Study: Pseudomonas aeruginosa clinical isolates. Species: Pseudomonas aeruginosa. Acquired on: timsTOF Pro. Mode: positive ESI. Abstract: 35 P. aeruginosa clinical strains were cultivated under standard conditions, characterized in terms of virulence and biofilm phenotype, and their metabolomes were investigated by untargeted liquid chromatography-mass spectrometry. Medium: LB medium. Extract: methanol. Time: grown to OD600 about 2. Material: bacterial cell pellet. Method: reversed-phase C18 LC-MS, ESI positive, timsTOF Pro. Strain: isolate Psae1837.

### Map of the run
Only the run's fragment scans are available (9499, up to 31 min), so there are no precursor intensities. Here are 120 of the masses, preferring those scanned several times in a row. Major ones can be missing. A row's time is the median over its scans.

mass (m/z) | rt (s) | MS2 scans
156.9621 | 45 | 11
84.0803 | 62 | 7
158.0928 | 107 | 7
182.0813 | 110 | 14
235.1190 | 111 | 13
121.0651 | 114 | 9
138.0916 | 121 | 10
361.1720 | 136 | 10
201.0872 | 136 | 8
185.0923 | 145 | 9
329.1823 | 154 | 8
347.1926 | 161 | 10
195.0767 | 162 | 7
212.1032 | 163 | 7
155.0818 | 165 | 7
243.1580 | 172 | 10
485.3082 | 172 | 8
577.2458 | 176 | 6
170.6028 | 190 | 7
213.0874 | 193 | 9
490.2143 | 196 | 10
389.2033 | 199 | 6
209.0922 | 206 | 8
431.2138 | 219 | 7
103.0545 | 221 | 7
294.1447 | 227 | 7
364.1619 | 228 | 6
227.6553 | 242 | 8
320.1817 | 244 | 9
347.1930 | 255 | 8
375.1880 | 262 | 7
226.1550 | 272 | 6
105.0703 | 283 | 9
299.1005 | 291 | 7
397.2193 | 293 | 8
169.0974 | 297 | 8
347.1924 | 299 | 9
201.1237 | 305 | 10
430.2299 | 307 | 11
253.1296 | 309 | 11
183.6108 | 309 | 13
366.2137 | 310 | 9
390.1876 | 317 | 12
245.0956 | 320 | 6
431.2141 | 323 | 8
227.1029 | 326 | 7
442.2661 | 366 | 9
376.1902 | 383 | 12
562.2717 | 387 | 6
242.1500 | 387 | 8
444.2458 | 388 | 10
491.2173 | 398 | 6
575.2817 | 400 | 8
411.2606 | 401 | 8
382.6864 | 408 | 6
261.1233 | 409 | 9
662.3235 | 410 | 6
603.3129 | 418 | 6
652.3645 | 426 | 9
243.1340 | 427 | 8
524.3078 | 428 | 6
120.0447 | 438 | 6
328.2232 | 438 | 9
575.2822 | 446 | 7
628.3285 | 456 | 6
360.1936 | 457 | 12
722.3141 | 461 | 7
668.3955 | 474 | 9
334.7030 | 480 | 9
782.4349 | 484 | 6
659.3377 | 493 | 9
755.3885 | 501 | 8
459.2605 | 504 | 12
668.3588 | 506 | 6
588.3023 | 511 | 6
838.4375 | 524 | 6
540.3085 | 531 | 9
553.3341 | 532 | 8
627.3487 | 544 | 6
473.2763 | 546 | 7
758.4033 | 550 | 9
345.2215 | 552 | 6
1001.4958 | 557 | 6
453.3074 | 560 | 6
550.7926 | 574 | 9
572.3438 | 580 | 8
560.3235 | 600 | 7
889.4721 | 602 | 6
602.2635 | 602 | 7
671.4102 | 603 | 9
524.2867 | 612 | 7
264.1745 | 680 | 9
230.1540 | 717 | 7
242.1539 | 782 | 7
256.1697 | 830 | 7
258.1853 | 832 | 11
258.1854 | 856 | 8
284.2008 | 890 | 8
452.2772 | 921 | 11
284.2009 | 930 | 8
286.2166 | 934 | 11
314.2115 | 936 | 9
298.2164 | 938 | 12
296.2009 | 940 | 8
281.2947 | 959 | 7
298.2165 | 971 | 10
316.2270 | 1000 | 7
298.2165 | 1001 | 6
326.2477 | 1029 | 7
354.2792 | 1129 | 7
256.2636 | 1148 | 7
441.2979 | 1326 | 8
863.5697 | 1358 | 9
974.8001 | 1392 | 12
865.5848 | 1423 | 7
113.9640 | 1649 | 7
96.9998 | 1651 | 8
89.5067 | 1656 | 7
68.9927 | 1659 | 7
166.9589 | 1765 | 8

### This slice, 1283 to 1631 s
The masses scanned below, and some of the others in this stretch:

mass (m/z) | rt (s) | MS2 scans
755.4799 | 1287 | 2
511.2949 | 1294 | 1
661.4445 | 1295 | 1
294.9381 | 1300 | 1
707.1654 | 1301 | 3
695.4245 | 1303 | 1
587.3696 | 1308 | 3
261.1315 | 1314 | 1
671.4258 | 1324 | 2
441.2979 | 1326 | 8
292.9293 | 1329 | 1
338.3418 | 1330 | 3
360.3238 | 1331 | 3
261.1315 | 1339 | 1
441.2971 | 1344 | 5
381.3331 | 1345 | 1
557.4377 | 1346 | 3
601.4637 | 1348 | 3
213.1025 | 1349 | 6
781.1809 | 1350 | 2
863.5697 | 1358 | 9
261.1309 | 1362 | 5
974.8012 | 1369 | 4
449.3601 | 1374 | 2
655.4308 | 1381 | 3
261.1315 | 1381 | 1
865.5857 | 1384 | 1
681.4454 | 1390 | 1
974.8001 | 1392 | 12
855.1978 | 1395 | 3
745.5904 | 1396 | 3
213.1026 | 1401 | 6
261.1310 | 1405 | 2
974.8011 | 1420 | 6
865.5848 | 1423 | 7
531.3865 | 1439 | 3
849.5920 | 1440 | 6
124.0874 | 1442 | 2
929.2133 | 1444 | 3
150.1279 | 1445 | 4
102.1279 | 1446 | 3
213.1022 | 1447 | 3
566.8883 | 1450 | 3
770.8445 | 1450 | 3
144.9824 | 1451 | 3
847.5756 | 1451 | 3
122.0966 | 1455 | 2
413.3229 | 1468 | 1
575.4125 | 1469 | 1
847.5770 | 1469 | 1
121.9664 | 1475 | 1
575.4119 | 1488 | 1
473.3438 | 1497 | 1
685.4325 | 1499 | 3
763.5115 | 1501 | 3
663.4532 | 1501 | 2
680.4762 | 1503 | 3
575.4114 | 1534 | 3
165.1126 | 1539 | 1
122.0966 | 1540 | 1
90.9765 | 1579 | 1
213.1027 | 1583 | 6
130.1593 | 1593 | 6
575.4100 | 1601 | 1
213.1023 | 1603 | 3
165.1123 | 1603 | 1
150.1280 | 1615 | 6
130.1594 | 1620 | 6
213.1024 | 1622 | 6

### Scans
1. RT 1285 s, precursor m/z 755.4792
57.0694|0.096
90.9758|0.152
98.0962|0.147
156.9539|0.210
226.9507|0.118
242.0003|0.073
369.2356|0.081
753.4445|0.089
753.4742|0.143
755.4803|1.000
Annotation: Small ions: 98.0962 C6H12N+, 57.0694 C4H9+. No confident formula. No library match.

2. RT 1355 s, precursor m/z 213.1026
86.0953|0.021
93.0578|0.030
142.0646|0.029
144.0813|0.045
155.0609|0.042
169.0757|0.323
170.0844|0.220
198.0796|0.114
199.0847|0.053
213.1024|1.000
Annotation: Fragments: 169.0757 C11H9N2+, 155.0609 C10H7N2+, 144.0813 C10H10N+, 142.0646 C10H8N+. Tentative: Harmine (C13H12N2O, [M+H]+), COc1ccc2c(c1)[nH]c1c(C)nccc12, or a close isomer.

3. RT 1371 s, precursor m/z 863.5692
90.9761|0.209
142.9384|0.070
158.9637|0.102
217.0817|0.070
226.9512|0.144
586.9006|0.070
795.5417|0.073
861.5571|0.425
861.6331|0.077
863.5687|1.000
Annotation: No confident formula. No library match.

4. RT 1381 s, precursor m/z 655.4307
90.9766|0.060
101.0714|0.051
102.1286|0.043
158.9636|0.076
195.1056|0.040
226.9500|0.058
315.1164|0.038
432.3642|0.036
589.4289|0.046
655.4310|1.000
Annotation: Small ions: 102.1286 C6H16N+, 101.0714 C4H9N2O+. No confident formula. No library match.

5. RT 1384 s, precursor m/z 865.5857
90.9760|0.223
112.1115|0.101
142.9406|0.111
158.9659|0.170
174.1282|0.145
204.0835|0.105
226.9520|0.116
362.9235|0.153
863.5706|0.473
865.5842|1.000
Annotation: Small ions: 174.1282 C12H16N+, 112.1115 C7H14N+. No confident formula. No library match.

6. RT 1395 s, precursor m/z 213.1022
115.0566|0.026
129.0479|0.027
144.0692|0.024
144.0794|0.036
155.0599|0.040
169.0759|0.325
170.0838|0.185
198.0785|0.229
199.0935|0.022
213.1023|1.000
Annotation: Assigned product ions: 169.0759 C11H9N2+, 155.0599 C10H7N2+. Harmine, C13H12N2O, [M+H]+, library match (level 2). SMILES COc1ccc2c(c1)[nH]c1c(C)nccc12. Class: Harmala alkaloids.

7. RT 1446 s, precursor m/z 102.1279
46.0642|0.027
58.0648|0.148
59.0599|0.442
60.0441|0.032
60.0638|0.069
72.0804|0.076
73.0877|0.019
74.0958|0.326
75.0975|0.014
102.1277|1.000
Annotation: Precursor loses C2H4 to 74.0958. The ion is C6H16N+. Class: Organonitrogen compounds.

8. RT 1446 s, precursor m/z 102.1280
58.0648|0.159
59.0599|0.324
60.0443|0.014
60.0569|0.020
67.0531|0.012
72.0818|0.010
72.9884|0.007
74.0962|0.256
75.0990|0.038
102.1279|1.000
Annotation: Precursor loses C2H4 to 74.0962. The ion is C6H16N+. Class: Organonitrogen compounds. This scan alone may not settle the call.

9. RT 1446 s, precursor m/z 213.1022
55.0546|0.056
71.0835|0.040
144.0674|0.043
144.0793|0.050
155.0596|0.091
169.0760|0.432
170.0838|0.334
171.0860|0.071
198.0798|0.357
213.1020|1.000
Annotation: C13H13N2O+; most likely C13H12N2O as [M+H]+. No structure assigned. This scan alone may not settle the call.
Possible structures for C13H12N2O [M+H]+ (probability): 0.39 Harmine, COc1ccc2c(c1)[nH]c1c(C)nccc12; 0.09 6-Methoxyharman, COc1ccc2[nH]c3c(C)nccc3c2c1; 0.06 7-methoxy-1-methyl-2H-pyrido[3,4-b]indole, COc1ccc2c3cc[nH]c(C)c-3nc2c1; 0.46 other

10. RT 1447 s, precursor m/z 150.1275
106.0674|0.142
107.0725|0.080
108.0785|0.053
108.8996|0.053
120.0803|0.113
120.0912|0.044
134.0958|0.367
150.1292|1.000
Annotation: The ion is C10H16N+. This scan alone may not settle the call.

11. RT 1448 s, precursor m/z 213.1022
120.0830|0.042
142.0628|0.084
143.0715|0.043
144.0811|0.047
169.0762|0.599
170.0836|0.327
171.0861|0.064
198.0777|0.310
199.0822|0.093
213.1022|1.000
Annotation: Tentatively Harmine, COc1ccc2c(c1)[nH]c1c(C)nccc12 or a related isomer (C13H12N2O, [M+H]+). This scan alone may not settle the call.
Possible structures for C13H12N2O [M+H]+ (probability): 0.39 Harmine, COc1ccc2c(c1)[nH]c1c(C)nccc12; 0.15 6-Methoxyharman, COc1ccc2[nH]c3c(C)nccc3c2c1; 0.46 other

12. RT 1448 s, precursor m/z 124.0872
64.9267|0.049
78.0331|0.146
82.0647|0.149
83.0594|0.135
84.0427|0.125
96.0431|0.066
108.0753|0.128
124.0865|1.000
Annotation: Ion formula probably C6H10N3+.

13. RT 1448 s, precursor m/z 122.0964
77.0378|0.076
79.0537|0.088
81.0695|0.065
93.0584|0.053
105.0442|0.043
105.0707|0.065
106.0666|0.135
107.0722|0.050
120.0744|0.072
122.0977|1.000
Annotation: Precursor loses NH3 to 105.0707, C2H7N to 77.0378. Assigned product ions: 79.0537 C6H7+, 77.0378 C6H5+. The ion is C8H12N+.

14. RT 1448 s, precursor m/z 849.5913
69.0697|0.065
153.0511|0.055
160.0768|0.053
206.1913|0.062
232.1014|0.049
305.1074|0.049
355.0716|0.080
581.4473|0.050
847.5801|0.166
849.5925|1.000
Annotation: Small ions: 69.0697 C5H9+. No confident formula. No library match.

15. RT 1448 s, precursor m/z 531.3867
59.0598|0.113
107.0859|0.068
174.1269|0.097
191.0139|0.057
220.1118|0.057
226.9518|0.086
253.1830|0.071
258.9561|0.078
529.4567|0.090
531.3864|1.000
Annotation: Small ions: 107.0859 C8H11+, 59.0598 C2H7N2+. No confident formula. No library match.

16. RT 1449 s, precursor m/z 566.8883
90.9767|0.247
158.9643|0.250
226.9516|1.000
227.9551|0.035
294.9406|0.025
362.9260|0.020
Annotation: Reads as salt cluster ion.

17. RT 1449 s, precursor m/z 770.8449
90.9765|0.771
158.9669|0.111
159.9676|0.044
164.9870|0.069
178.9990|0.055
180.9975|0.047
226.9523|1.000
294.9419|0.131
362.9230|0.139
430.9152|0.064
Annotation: Likely salt cluster ion: C8H15O23P2Na10+.

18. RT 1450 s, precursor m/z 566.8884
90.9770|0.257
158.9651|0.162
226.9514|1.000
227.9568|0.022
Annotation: Reads as salt cluster ion.

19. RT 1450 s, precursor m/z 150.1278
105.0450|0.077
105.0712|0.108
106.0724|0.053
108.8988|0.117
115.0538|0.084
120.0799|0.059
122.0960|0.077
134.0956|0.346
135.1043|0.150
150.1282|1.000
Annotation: Precursor loses C2H4 to 122.0960, C2H7N to 105.0712. The ion is C10H16N+. This scan alone may not settle the call.

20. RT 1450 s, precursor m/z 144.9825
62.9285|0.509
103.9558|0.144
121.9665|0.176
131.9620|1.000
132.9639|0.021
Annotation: Reads as inorganic or metal-containing ion.

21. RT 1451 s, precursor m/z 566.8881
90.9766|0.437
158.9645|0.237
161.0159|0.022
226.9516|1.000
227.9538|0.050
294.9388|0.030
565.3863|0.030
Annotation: Reads as salt cluster ion.

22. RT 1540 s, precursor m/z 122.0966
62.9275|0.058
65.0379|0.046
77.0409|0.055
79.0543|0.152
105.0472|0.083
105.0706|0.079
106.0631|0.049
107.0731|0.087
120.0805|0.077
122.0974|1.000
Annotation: C8H12N+; most likely C8H11N as [M+H]+. No structure assigned. Class: Pyridines and derivatives.
Possible structures for C8H11N [M+H]+ (probability): 0.17 2,4,6-Trimethylpyridine, Cc1cc(C)nc(C)c1; 0.06 2,3,6-trimethylpyridine, Cc1ccc(C)c(C)n1; 0.04 2,3,4-trimethylpyridine, Cc1ccnc(C)c1C; 0.73 other

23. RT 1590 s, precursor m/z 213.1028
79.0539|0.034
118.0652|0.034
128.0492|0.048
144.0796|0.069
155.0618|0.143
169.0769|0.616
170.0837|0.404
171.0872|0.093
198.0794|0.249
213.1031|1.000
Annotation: Level 2: Harmine | C13H12N2O | [M+H]+ | COc1ccc2c(c1)[nH]c1c(C)nccc12

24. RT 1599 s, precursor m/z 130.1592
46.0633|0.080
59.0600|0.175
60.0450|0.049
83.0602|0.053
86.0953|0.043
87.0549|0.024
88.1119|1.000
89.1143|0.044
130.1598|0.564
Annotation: The ion is C8H20N+. Class: Organonitrogen compounds.

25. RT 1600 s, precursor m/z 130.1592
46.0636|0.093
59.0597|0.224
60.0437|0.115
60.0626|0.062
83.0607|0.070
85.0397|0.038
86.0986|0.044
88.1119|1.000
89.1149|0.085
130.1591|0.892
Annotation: The ion is C8H20N+. Class: Organonitrogen compounds.

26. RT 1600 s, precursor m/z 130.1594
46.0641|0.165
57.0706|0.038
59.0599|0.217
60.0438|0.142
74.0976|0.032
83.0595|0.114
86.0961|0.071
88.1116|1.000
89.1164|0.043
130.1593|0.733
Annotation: Fragment formulas: 88.1116 C5H14N+, 86.0961 C5H12N+. The ion is C8H20N+. Class: Organonitrogen compounds.

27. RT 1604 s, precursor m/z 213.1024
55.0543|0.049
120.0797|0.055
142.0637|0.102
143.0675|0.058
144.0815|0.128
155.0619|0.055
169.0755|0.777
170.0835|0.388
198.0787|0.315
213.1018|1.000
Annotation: C13H12N2O, seen as [M+H]+. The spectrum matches Harmine, c1(OC)ccc2c(c1)[nH]c1c(C)nccc12 (MSI level 2). Class: Alkaloids and derivatives / Harmala alkaloids.

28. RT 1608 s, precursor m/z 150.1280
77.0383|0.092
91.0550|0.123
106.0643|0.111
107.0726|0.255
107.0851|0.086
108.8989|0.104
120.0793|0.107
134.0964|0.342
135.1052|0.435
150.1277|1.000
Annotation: The ion is C10H16N+.

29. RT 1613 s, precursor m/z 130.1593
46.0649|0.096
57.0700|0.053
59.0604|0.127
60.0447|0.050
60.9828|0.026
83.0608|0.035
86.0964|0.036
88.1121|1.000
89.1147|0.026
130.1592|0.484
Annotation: Fragments: 88.1121 C5H14N+, 57.0700 C4H9+, 46.0649 C2H8N+. The ion is C8H20N+. Class: Organonitrogen compounds.

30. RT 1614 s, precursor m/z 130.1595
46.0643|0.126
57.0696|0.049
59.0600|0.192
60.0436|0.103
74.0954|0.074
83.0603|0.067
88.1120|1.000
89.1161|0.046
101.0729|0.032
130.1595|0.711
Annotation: The ion is C8H20N+.

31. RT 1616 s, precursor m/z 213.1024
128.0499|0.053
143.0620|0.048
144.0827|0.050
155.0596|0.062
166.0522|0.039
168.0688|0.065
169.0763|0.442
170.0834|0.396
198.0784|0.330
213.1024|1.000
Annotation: Level 3: C13H12N2O | [M+H]+ | Harmine or isomer | COc1ccc2c(c1)[nH]c1c(C)nccc12. Class: Alkaloids and derivatives / Harmala alkaloids.

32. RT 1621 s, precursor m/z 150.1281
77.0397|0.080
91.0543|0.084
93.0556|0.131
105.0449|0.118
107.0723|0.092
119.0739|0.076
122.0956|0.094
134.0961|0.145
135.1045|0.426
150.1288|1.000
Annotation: Assigned product ions: 134.0961 C9H12N+, 122.0956 C8H12N+. The ion is C10H16N+.

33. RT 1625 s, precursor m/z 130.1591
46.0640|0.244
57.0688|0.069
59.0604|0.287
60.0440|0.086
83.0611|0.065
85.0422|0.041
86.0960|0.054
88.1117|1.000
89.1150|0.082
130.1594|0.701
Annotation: The ion is C8H20N+. Class: Organonitrogen compounds.

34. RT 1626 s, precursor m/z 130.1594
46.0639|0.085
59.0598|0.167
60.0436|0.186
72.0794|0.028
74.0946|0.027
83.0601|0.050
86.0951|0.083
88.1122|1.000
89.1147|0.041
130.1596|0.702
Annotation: The ion is C8H20N+. Class: Organonitrogen compounds.

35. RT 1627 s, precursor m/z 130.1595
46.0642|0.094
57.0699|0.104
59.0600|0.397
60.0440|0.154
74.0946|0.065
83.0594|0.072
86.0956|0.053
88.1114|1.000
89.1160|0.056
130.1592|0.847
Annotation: The ion is C8H20N+. Class: Organonitrogen compounds.

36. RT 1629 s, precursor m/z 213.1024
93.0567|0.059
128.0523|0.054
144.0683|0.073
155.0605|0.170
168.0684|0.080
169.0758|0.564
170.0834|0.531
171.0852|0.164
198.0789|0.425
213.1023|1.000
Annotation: C13H12N2O, [M+H]+: Harmine or an isomer (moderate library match). COc1ccc2c(c1)[nH]c1c(C)nccc12

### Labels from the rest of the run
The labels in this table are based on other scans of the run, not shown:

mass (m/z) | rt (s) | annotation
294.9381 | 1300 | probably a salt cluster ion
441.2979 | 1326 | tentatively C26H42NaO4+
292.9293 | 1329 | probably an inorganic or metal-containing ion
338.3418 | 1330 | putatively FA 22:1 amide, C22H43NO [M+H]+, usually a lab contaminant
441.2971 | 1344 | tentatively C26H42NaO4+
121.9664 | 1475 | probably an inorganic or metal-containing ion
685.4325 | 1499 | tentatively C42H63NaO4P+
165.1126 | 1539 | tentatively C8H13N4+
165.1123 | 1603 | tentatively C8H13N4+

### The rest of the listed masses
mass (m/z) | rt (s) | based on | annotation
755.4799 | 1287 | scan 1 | unknown
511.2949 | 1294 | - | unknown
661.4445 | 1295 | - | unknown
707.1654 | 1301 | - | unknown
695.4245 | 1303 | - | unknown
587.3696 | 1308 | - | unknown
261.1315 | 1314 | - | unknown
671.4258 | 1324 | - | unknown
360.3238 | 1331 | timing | probably [M+Na]+ of the molecule that gives 338.3418 (putatively FA 22:1 amide), usually a lab contaminant
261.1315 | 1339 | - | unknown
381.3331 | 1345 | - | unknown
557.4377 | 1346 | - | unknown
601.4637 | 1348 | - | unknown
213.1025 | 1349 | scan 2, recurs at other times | tentatively Harmine or an isomer, C13H12N2O [M+H]+ (perhaps background, or a peak's tail)
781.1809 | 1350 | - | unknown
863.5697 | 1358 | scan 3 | unknown
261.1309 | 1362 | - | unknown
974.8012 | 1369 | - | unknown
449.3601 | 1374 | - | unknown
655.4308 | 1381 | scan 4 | unknown
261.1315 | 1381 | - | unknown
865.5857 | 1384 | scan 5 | unknown
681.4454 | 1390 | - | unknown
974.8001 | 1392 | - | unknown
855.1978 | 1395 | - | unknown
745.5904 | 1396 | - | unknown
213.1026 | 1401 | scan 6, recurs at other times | putatively Harmine, C13H12N2O [M+H]+ (perhaps background, or a peak's tail)
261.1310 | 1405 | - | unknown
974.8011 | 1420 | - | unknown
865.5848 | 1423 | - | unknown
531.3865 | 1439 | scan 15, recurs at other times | unknown (perhaps background, or a peak's tail)
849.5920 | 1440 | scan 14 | unknown
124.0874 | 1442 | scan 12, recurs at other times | tentatively C6H10N3+ (perhaps background, or a peak's tail)
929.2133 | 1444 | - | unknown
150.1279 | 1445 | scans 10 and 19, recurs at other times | probably C10H16N+ (perhaps background, or a peak's tail)
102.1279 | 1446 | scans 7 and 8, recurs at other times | C6H16N+ (perhaps background, or a peak's tail)
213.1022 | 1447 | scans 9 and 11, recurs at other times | tentatively Harmine or an isomer, C13H12N2O [M+H]+ (perhaps background, or a peak's tail)
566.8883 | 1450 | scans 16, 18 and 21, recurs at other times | probably a salt cluster ion (perhaps background, or a peak's tail)
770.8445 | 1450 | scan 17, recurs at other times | probably a salt cluster ion (perhaps background, or a peak's tail)
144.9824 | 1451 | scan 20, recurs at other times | probably an inorganic or metal-containing ion (perhaps background, or a peak's tail)
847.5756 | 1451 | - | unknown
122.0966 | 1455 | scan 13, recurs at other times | C8H12N+ (perhaps background, or a peak's tail)
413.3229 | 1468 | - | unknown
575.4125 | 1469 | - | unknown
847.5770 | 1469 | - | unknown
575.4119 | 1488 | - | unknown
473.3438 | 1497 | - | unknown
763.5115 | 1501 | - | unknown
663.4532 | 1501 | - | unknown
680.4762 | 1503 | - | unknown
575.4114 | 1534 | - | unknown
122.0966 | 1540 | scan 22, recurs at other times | probably C8H11N [M+H]+ (perhaps background, or a peak's tail)
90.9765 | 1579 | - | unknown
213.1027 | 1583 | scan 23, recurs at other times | putatively Harmine, C13H12N2O [M+H]+ (perhaps background, or a peak's tail)
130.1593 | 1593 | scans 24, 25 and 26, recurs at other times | C8H20N+ (perhaps background, or a peak's tail)
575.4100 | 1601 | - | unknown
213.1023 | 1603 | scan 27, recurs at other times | putatively Harmine, C13H12N2O [M+H]+ (perhaps background, or a peak's tail)
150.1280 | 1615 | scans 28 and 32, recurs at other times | C10H16N+ (perhaps background, or a peak's tail)
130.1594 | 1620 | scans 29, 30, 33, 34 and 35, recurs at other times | C8H20N+ (perhaps background, or a peak's tail)
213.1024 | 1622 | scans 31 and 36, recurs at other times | tentatively Harmine or an isomer, C13H12N2O [M+H]+ (perhaps background, or a peak's tail)

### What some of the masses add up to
- At 1330 s, 2 masses probably come from one molecule, putatively FA 22:1 amide (C22H43NO), usually a lab contaminant: 338.3418 [M+H]+ and 360.3238 [M+Na]+.